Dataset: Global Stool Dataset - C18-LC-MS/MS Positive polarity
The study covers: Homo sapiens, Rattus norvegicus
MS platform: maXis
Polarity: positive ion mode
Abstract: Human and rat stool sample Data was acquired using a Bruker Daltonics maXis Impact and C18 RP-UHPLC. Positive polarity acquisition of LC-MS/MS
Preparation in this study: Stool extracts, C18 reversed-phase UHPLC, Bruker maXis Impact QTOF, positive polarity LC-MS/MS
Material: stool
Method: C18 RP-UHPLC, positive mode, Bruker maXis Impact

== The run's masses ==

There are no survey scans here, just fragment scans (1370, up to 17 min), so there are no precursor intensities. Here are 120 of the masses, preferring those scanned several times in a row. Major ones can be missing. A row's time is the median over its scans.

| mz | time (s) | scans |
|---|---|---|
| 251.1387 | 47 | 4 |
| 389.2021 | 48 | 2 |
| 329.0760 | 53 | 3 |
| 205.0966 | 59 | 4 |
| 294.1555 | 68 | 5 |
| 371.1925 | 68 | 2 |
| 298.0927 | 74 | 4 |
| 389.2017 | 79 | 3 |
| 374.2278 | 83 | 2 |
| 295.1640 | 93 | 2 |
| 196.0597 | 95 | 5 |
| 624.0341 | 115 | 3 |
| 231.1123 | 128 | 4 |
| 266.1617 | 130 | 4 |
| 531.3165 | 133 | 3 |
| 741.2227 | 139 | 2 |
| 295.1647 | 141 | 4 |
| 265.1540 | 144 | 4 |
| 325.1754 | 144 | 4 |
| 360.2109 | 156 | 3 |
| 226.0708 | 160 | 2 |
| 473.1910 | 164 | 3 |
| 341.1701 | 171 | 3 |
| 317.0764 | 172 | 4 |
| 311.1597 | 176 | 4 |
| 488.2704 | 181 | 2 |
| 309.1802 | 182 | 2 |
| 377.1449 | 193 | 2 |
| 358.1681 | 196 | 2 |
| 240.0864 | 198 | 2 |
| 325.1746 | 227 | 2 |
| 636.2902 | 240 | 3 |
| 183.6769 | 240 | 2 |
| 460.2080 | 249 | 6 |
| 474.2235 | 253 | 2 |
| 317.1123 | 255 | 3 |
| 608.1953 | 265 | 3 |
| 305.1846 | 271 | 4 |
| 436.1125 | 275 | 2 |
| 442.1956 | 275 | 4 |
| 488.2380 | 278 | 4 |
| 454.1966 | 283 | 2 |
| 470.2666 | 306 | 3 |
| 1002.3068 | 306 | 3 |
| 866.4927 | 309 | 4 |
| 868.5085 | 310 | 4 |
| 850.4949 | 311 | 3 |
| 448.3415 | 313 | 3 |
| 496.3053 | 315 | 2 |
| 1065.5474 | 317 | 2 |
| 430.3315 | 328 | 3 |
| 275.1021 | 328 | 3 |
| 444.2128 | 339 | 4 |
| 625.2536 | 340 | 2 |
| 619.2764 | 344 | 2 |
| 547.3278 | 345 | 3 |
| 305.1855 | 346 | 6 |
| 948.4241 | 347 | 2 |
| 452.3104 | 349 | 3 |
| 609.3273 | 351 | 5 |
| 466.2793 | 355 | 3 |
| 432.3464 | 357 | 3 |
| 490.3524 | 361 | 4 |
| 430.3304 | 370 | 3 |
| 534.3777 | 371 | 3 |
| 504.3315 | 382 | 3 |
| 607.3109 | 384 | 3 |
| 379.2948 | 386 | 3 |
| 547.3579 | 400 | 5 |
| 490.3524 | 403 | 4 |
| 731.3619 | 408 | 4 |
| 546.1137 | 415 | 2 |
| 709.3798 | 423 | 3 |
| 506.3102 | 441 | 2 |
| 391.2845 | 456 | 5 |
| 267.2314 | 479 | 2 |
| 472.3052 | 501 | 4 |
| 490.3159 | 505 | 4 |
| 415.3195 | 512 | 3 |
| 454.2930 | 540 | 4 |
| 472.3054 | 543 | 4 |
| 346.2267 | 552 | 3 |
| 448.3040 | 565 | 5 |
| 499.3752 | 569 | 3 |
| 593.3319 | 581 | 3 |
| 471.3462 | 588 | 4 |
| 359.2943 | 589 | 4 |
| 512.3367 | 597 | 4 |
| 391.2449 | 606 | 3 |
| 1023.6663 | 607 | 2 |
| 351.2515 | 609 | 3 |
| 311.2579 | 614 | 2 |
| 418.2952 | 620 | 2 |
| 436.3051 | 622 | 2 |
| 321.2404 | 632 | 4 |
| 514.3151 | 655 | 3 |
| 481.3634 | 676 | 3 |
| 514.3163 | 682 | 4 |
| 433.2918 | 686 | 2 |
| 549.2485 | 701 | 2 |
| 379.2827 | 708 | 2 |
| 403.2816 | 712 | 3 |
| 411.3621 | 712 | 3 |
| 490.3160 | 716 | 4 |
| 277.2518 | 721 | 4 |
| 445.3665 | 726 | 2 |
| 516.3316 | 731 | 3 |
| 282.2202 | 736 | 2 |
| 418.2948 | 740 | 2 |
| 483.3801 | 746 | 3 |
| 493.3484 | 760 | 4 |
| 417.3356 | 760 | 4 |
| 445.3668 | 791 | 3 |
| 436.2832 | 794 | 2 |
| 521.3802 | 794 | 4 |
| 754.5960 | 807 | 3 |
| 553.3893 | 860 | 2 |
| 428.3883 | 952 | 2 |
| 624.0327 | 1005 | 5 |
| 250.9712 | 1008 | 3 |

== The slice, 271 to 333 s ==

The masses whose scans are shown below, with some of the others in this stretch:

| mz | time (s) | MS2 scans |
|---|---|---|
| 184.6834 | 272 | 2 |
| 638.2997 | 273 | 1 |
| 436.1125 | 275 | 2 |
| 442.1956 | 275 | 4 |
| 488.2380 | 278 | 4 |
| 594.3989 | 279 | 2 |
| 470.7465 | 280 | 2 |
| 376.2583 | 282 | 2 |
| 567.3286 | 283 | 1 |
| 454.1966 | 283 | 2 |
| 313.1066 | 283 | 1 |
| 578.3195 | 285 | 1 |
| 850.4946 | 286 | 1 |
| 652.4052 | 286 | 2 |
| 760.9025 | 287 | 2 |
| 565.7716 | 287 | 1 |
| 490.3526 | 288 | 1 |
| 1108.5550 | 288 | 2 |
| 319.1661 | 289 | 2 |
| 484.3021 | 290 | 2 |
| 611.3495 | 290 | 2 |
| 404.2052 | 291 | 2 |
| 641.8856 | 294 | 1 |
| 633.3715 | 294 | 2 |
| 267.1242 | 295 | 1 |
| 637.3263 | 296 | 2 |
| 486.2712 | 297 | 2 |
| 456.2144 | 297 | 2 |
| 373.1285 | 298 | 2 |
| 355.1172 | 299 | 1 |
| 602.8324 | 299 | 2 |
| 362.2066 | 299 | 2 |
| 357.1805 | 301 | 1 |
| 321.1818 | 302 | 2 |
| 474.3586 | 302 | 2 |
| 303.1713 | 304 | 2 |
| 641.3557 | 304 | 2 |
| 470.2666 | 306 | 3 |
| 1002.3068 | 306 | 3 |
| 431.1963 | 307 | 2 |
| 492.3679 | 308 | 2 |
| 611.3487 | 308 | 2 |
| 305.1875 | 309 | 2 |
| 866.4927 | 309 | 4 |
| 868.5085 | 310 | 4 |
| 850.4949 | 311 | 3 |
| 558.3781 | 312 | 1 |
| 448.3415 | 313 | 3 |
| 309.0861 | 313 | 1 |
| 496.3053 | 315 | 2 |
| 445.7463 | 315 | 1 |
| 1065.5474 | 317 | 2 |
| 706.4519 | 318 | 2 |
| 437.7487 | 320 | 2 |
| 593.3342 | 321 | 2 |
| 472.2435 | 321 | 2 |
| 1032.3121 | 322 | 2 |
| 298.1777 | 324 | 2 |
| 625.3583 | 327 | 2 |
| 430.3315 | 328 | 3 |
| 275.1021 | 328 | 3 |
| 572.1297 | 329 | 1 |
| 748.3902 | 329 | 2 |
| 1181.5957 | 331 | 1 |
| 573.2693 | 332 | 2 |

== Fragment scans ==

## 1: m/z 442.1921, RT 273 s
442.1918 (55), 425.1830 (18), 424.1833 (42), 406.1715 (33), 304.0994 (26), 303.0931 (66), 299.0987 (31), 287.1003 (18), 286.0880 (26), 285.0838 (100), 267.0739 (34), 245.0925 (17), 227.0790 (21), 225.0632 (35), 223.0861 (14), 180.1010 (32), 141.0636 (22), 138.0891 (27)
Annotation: Neutral losses: 2 H2O to 406.1715. No formula scored well. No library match.

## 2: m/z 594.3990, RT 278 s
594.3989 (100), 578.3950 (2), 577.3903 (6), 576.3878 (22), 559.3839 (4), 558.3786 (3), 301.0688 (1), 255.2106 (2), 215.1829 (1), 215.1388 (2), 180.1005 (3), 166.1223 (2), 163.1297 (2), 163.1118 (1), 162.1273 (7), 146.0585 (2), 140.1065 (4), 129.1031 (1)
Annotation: Ion C33H56NO8+, likely [M+H]+ of C33H55NO8; structure open. (p = 0.88). Class: Steroids and steroid derivatives.
Fragment ions: m/z 594.3989 precursor; m/z 576.3878 C33H54NO7+ (loss of H2O); m/z 559.3839 C33H53NO6+•; m/z 558.3786 C33H52NO6+ (loss of 2 H2O); m/z 301.0688 C16H13O6+; m/z 255.2106 C19H27+; m/z 180.1005 C10H14NO2+; m/z 166.1223 C10H16NO+; m/z 163.1118 C11H15O+; m/z 162.1273 C11H16N+; m/z 140.1065 C8H14NO+

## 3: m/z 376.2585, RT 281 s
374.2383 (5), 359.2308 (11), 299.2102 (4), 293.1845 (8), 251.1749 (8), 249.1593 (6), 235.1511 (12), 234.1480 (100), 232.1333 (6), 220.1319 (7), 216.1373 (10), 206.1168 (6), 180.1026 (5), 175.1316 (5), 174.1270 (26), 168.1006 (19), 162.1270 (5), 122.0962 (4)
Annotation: Ion C21H34N3O3+, likely [M+H]+ of C21H33N3O3; structure open. (p = 0.89).
Fragment ions: m/z 359.2308 C21H31N2O3+ (loss of NH3); m/z 299.2102 C19H27N2O+ (loss of C2H7NO2); m/z 293.1845 C16H25N2O3+ (loss of C5H9N); m/z 251.1749 C14H23N2O2+; m/z 249.1593 C14H21N2O2+; m/z 234.1480 C14H20NO2+; m/z 232.1333 C14H18NO2+; m/z 220.1319 C13H18NO2+; m/z 216.1373 C14H18NO+; m/z 206.1168 C12H16NO2+; m/z 174.1270 C12H16N+; m/z 168.1006 C9H14NO2+; m/z 162.1270 C11H16N+; m/z 122.0962 C8H12N+

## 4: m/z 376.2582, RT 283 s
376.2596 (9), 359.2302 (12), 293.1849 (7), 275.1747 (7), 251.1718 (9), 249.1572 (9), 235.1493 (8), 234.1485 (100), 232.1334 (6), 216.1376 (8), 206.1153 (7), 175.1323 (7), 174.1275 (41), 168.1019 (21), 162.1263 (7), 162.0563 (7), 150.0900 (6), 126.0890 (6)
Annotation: Ion C21H34N3O3+, likely [M+H]+ of C21H33N3O3; structure open. (p = 0.77).
Fragment ions: m/z 376.2596 precursor; m/z 359.2302 C21H31N2O3+ (loss of NH3); m/z 293.1849 C16H25N2O3+ (loss of C5H9N); m/z 275.1747 C16H23N2O2+; m/z 234.1485 C14H20NO2+; m/z 232.1334 C14H18NO2+; m/z 216.1376 C14H18NO+; m/z 174.1275 C12H16N+; m/z 168.1019 C9H14NO2+; m/z 162.1263 C11H16N+; m/z 150.0900 C9H12NO+

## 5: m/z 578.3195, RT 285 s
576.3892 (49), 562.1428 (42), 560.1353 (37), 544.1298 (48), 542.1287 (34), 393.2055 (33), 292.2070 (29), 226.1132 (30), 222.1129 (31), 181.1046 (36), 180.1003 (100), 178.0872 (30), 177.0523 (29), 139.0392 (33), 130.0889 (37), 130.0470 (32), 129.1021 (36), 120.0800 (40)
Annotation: By mass alone: 139.0392 C7H7O3+, 129.1021 C6H13N2O+, 120.0800 C8H10N+. No formula scored well. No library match.

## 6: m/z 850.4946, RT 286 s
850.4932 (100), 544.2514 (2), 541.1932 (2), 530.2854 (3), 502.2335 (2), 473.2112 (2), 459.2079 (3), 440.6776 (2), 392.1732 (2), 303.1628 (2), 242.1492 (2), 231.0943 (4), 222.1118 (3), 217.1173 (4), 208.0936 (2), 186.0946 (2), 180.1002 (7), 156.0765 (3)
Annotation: Tentative composition C36H77NNaO19+. This ion alone may not settle the call.

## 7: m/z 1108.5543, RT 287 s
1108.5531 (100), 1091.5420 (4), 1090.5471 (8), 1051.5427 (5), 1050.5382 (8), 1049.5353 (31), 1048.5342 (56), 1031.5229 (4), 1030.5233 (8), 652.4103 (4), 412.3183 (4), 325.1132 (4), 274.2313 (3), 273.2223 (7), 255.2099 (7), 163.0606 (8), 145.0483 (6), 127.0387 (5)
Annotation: [M+H]+ of C52H85NO24; a weak lead is CC(=O)OC1C(C)CNC2C(C)C3C(CC4C5CCC6CC(OC7OC(CO)C(OC8OC(CO)C(O)C(OC9OCC(O)C(O)C9O)C8OC8OC(CO)C(O)C(O)C8O)C(O)C7O)CCC6(C)C5CCC43C)OC21O or something close to it. (p = 0.67). Class: Steroids and steroid derivatives. This scan alone may not settle the call.
Fragment ions: m/z 1108.5531 precursor; m/z 1049.5353 C50H83NO22+•; m/z 1048.5342 C50H82NO22+ (loss of C2H4O2); m/z 1031.5229 C47H83O24+ (loss of C5H3N); m/z 1030.5233 C50H80NO21+ (loss of C2H6O3); m/z 412.3183 C27H42NO2+; m/z 325.1132 C12H21O10+; m/z 255.2099 C19H27+; m/z 145.0483 C6H9O4+; m/z 127.0387 C6H7O3+
Possible structures for C52H85NO24 [M+H]+ (probability): CC(=O)OC1C(C)CNC2C(C)C3C(CC4C5CCC6CC(OC7OC(CO)C(OC8OC(CO)C(O)C(OC9OCC(O)C(O)C9O)C8OC8OC(CO)C(O)C(O)C8O)C(O)C7O)CCC6(C)C5CCC43C)OC21O: 0.14; CC(=O)OC1CC(CO)CNC12OC1CC3C4CCC5CC(OC6OC(CO)C(OC7OC(CO)C(O)C(OC8OCC(O)C(O)C8O)C7OC7OC(CO)C(O)C(O)C7O)C(O)C6O)CCC5(C)C4CCC3(C)C1C2C (in silico): 0.04; other: 0.82

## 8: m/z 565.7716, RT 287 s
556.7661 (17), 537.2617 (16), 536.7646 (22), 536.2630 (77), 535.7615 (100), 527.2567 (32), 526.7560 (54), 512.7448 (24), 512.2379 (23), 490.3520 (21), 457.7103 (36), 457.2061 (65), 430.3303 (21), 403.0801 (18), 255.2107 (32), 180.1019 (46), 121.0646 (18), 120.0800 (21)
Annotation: Neutral losses: CH2O to 535.7615. By mass alone: 121.0646 C8H9O+, 120.0800 C8H10N+. No formula scored well. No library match.

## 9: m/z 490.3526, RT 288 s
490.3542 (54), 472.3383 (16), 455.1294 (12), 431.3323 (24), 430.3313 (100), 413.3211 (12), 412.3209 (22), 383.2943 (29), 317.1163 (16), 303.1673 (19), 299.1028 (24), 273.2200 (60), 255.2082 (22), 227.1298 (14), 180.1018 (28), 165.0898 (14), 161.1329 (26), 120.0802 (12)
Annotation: The ion is C29H48NO5+. (p = 0.94). Class: Steroids and steroid derivatives.
Fragment ions: m/z 490.3542 precursor; m/z 472.3383 C29H46NO4+ (loss of H2O); m/z 430.3313 C27H44NO3+ (loss of C2H4O2); m/z 412.3209 C27H42NO2+ (loss of C2H6O3); m/z 383.2943 C26H39O2+; m/z 273.2200 C19H29O+; m/z 227.1298 C15H17NO+•; m/z 180.1018 C10H14NO2+; m/z 165.0898 C10H13O2+; m/z 161.1329 C12H17+; m/z 120.0802 C8H10N+
Possible structures for C29H47NO5 [M+H]+ (probability): CC(=O)OC1CC2C3CCC4C(=O)C(O)CCC4(C)C3CCC2(C)C1C(C)C1NCC(C)CC1O: 0.09; CC(=O)OC1CC(CO)CNC12OC1CC3C4CCC5CC(O)CCC5(C)C4CCC3(C)C1C2C (in silico): 0.04; other: 0.87

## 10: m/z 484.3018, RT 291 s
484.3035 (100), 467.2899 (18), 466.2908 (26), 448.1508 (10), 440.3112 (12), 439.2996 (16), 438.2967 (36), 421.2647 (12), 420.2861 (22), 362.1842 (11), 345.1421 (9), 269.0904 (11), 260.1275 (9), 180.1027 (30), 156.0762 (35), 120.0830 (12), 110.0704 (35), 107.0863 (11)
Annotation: Neutral losses: H2O to 466.2908, CO2 to 440.3112, CH2O2 to 438.2967, CH2O2 + H2O to 420.2861. By mass alone: 156.0762 C6H10N3O2+, 110.0704 C5H8N3+. No formula scored well. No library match.

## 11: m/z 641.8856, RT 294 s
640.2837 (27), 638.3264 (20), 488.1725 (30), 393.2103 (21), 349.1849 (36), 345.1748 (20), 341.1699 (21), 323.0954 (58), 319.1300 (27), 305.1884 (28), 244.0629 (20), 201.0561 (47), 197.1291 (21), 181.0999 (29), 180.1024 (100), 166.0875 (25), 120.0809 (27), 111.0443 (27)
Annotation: By mass alone: 120.0809 C8H10N+, 111.0443 C6H7O2+. No formula scored well. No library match.

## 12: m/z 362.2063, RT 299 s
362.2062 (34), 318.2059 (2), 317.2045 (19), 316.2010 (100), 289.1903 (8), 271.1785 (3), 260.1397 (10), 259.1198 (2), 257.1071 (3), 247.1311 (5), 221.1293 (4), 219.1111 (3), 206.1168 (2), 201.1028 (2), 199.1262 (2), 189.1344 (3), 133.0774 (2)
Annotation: Tentative composition C19H28N3O4+. (p = 0.58).
Fragment ions: m/z 362.2062 precursor; m/z 316.2010 C18H26N3O2+ (loss of CH2O2); m/z 289.1903 C17H25N2O2+ (loss of C2H3NO2); m/z 247.1311 C15H19O3+

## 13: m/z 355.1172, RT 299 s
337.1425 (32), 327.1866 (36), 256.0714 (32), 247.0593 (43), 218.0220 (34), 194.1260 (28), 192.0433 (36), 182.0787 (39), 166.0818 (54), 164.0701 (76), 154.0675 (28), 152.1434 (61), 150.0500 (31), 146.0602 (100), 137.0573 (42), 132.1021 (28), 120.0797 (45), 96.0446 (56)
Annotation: By mass alone: 152.1434 C10H18N+, 132.1021 C6H14NO2+, 120.0797 C8H10N+, 96.0446 C5H6NO+. No formula scored well. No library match.

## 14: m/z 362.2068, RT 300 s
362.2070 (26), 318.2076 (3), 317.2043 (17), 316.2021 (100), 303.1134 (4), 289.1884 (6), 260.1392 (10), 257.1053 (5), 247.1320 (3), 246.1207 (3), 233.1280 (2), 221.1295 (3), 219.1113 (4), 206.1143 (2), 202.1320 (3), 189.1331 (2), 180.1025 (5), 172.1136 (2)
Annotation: The ion is C19H28N3O4+. This ion alone may not settle the call. (p = 0.94).
Fragment ions: m/z 362.2070 precursor; m/z 316.2021 C18H26N3O2+ (loss of CH2O2); m/z 260.1392 C14H18N3O2+

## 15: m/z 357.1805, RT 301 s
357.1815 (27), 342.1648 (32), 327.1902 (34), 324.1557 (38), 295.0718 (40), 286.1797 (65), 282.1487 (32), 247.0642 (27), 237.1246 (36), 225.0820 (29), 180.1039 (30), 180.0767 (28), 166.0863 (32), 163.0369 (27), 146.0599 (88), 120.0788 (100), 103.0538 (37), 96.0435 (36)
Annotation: Neutral losses: C2H5NO2 to 282.1487. By mass alone: 166.0863 C9H12NO2+, 103.0538 C8H7+. No formula scored well. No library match.

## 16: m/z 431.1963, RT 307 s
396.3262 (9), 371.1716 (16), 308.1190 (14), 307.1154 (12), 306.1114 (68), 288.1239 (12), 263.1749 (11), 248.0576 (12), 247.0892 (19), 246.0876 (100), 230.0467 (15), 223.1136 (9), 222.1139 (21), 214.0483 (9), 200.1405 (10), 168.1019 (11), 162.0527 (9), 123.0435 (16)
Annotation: By mass alone: 168.1019 C9H14NO2+. No formula scored well. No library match.

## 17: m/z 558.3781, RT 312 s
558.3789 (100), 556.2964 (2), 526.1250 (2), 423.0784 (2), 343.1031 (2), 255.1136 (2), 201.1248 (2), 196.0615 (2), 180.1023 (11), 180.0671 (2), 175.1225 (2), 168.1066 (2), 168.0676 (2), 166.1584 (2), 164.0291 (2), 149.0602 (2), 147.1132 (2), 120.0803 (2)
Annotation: By mass alone: 166.1584 C11H20N+, 120.0803 C8H10N+. No formula scored well. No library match.

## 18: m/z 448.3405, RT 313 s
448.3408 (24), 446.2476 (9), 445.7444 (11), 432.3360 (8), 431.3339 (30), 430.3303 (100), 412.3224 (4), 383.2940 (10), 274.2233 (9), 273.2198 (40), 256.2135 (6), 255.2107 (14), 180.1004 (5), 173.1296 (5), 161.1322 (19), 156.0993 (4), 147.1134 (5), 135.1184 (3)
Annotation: The ion is C27H46NO4+. (p = 1.00). Class: Steroids and steroid derivatives.
Fragment ions: m/z 448.3408 precursor; m/z 430.3303 C27H44NO3+ (loss of H2O); m/z 383.2940 C26H39O2+; m/z 273.2198 C19H29O+; m/z 255.2107 C19H27+; m/z 180.1004 C10H14NO2+; m/z 161.1322 C12H17+

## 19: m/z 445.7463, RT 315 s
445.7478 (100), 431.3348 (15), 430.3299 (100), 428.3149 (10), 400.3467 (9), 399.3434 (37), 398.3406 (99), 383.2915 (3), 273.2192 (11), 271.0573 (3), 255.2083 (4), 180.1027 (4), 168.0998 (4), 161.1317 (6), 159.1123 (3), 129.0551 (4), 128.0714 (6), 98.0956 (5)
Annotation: By mass alone: 161.1317 C12H17+, 98.0956 C6H12N+. No formula scored well. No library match.

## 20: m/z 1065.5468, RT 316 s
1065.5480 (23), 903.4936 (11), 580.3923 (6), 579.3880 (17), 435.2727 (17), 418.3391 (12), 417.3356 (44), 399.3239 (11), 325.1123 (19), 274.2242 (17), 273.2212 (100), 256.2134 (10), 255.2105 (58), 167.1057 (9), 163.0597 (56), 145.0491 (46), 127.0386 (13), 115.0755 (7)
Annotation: The ion is C51H85O23+. (p = 1.00). Class: Steroids and steroid derivatives.
Fragment ions: m/z 1065.5480 precursor; m/z 903.4936 C45H75O18+; m/z 435.2727 C25H39O6+; m/z 417.3356 C27H45O3+; m/z 399.3239 C27H43O2+; m/z 325.1123 C12H21O10+; m/z 273.2212 C19H29O+; m/z 255.2105 C19H27+; m/z 167.1057 C10H15O2+; m/z 163.0597 C6H11O5+; m/z 145.0491 C6H9O4+; m/z 127.0386 C6H7O3+; m/z 115.0755 C6H11O2+

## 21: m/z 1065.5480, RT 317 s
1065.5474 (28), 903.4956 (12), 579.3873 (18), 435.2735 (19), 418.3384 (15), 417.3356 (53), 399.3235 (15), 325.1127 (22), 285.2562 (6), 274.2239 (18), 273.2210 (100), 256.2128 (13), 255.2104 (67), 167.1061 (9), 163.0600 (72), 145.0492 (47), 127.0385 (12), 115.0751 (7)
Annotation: The ion is C51H85O23+. (p = 1.00). Class: Steroids and steroid derivatives.
Fragment ions: m/z 1065.5474 precursor; m/z 435.2735 C25H39O6+; m/z 417.3356 C27H45O3+; m/z 399.3235 C27H43O2+; m/z 325.1127 C12H21O10+; m/z 285.2562 C21H33+; m/z 273.2210 C19H29O+; m/z 255.2104 C19H27+; m/z 167.1061 C10H15O2+; m/z 163.0600 C6H11O5+; m/z 145.0492 C6H9O4+; m/z 127.0385 C6H7O3+; m/z 115.0751 C6H11O2+

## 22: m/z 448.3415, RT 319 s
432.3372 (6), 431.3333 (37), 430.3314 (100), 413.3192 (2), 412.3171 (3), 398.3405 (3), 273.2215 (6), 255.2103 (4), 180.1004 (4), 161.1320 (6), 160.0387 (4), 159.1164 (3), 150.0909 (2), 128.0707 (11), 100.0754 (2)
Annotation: The ion is C27H46NO4+. (p = 1.00). Class: Steroids and steroid derivatives.
Fragment ions: m/z 430.3314 C27H44NO3+ (loss of H2O); m/z 273.2215 C19H29O+; m/z 161.1320 C12H17+; m/z 160.0387 C9H6NO2+; m/z 128.0707 C6H10NO2+

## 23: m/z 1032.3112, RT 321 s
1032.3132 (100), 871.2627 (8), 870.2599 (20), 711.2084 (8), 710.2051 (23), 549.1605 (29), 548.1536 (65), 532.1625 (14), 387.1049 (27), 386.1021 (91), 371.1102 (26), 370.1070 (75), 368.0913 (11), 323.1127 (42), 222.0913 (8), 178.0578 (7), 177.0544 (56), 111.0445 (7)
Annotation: Neutral losses: C6H10O5 to 870.2599. By mass alone: 111.0445 C6H7O2+. No formula scored well. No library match.

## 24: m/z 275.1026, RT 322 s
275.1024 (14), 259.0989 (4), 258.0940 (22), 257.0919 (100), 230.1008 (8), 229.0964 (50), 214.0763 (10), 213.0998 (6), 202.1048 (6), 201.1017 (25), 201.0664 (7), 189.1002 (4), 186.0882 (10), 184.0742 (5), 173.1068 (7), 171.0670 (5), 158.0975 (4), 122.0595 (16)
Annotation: Ion C14H15N2O4+, likely [M+H]+ of C14H14N2O4; structure open. (p = 0.94). Class: Pyridines and derivatives.
Fragment ions: m/z 275.1024 precursor; m/z 257.0919 C14H13N2O3+ (loss of H2O); m/z 229.0964 C13H13N2O2+ (loss of CH2O2); m/z 201.1017 C12H13N2O+ (loss of C2H2O3); m/z 173.1068 C11H13N2+; m/z 122.0595 C7H8NO+

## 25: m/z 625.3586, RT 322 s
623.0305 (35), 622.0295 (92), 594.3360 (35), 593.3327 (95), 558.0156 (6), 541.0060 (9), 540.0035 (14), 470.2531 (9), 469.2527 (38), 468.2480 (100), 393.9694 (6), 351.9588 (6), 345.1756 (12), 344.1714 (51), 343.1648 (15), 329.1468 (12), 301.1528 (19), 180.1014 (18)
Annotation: Ion C34H49N4O7+, likely [M+H]+ of C34H48N4O7; structure open. (p = 0.92). Class: Tetrapyrroles and derivatives.
Fragment ions: m/z 593.3327 C33H45N4O6+ (loss of CH4O); m/z 468.2480 C26H34N3O5+; m/z 344.1714 C19H24N2O4+•; m/z 343.1648 C19H23N2O4+; m/z 329.1468 C18H21N2O4+; m/z 301.1528 C17H21N2O3+; m/z 180.1014 C10H14NO2+

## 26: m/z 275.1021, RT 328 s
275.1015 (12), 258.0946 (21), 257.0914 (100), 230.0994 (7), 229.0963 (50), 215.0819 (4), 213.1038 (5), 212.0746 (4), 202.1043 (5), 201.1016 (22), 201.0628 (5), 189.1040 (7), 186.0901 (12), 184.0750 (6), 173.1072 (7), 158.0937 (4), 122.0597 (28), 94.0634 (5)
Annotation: Ion C14H15N2O4+, likely [M+H]+ of C14H14N2O4; structure open. (p = 0.94).
Fragment ions: m/z 275.1015 precursor; m/z 257.0914 C14H13N2O3+ (loss of H2O); m/z 229.0963 C13H13N2O2+ (loss of CH2O2); m/z 215.0819 C12H11N2O2+ (loss of C2H4O2); m/z 201.1016 C12H13N2O+ (loss of C2H2O3); m/z 186.0901 C12H12NO+ (loss of C2H3NO3); m/z 184.0750 C12H10NO+ (loss of C2H5NO3); m/z 173.1072 C11H13N2+; m/z 122.0597 C7H8NO+

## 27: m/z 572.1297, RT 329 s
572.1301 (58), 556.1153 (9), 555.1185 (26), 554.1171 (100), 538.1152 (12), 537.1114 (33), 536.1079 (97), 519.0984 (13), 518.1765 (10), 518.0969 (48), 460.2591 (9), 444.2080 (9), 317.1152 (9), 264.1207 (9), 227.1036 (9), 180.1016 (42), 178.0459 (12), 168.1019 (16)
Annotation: Neutral losses: H2O to 554.1171, 2 H2O to 536.1079, 3 H2O to 518.0969. No formula scored well. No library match.

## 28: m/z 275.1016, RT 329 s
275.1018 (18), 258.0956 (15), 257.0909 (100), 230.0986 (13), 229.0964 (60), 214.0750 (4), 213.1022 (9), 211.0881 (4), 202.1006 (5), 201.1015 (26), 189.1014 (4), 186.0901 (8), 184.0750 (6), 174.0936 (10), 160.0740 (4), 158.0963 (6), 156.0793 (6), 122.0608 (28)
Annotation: Ion C14H15N2O4+, likely [M+H]+ of C14H14N2O4; structure open. (p = 0.93). Class: Pyridines and derivatives.
Fragment ions: m/z 275.1018 precursor; m/z 257.0909 C14H13N2O3+ (loss of H2O); m/z 229.0964 C13H13N2O2+ (loss of CH2O2); m/z 213.1022 C13H13N2O+ (loss of CH2O3); m/z 201.1015 C12H13N2O+ (loss of C2H2O3); m/z 186.0901 C12H12NO+ (loss of C2H3NO3); m/z 184.0750 C12H10NO+ (loss of C2H5NO3); m/z 158.0963 C11H12N+; m/z 156.0793 C11H10N+

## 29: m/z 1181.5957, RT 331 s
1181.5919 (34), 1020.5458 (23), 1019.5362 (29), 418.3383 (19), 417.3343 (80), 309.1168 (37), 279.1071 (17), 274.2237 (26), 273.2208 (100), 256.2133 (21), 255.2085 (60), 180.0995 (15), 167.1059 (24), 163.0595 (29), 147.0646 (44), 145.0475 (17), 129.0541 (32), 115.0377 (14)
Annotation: The ion is C56H93O26+. (p = 0.99).
Fragment ions: m/z 1181.5919 precursor; m/z 1020.5458 C50H84O21+•; m/z 1019.5362 C50H83O21+; m/z 417.3343 C27H45O3+; m/z 309.1168 C12H21O9+; m/z 279.1071 C11H19O8+; m/z 273.2208 C19H29O+; m/z 255.2085 C19H27+; m/z 167.1059 C10H15O2+; m/z 163.0595 C6H11O5+; m/z 147.0646 C6H11O4+; m/z 129.0541 C6H9O3+; m/z 115.0377 C5H7O3+

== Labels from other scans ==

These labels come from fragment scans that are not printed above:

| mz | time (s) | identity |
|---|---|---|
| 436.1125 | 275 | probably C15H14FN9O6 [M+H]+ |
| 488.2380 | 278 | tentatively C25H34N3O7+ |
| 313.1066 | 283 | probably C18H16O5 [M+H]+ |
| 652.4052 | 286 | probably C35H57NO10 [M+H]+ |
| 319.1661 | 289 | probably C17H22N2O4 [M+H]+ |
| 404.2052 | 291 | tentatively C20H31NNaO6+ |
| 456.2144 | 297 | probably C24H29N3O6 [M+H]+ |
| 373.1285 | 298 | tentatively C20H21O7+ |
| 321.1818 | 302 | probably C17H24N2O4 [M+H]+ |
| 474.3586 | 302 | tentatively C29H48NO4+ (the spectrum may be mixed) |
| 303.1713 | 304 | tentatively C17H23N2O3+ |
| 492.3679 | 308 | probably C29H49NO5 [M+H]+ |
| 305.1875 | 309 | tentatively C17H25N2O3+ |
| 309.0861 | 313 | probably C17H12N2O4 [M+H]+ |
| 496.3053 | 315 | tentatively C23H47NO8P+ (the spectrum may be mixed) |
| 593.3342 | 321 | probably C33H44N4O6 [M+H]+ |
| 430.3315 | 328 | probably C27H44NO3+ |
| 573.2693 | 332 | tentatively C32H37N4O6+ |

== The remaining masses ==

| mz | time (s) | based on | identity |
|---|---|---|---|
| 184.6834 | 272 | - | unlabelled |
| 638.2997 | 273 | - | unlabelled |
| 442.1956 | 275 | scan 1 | unlabelled |
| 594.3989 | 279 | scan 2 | probably C33H55NO8 [M+H]+ |
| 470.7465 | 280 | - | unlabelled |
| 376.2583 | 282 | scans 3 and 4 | probably C21H33N3O3 [M+H]+ |
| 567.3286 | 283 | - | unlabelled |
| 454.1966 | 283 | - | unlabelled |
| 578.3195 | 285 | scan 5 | unlabelled |
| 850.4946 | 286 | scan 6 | tentatively C36H77NNaO19+ |
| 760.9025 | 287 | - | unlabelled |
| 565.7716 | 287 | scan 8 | unlabelled |
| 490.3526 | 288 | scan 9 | C29H48NO5+ |
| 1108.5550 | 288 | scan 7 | tentatively CC(=O)OC1C(C)CNC2C(C)C3C(CC4C5CCC6CC(OC7OC(CO)C(OC8OC(CO)C(O)C(OC9OCC(O)C(O)C9O)C8OC8OC(CO)C(O)C(O)C8O)C(O)C7O)CCC6(C)C5CCC43C)OC21O or an isomer, C52H85NO24 [M+H]+ |
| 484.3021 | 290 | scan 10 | unlabelled |
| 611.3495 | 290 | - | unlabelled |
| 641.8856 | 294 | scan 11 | unlabelled |
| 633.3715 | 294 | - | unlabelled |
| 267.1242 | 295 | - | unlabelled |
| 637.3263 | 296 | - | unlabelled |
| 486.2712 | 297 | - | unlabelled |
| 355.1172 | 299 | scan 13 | unlabelled |
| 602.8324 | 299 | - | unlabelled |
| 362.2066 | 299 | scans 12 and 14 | tentatively C19H28N3O4+ |
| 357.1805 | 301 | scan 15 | unlabelled |
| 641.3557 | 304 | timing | probably [2M+H]+ of the molecule that gives 321.1818 (C17H24N2O4) |
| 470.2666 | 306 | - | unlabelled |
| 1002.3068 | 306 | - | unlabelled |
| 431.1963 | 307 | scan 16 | unlabelled |
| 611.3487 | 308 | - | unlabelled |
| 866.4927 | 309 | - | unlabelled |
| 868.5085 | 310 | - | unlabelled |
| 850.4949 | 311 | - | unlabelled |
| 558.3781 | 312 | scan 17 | unlabelled |
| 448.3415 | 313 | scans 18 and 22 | C27H46NO4+ |
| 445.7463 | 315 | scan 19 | unlabelled |
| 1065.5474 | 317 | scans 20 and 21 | C51H85O23+ |
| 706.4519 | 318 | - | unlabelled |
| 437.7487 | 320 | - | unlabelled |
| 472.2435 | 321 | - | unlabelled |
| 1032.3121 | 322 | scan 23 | unlabelled |
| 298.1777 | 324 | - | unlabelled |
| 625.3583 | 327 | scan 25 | probably C34H48N4O7 [M+H]+ |
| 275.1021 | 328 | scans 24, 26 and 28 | probably C14H14N2O4 [M+H]+ |
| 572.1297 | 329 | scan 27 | unlabelled |
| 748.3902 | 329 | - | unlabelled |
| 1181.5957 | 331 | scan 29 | C56H93O26+ |

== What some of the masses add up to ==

- At 302 s, 2 masses probably come from one molecule, C17H24N2O4: 321.1818 [M+H]+ and 641.3557 [2M+H]+.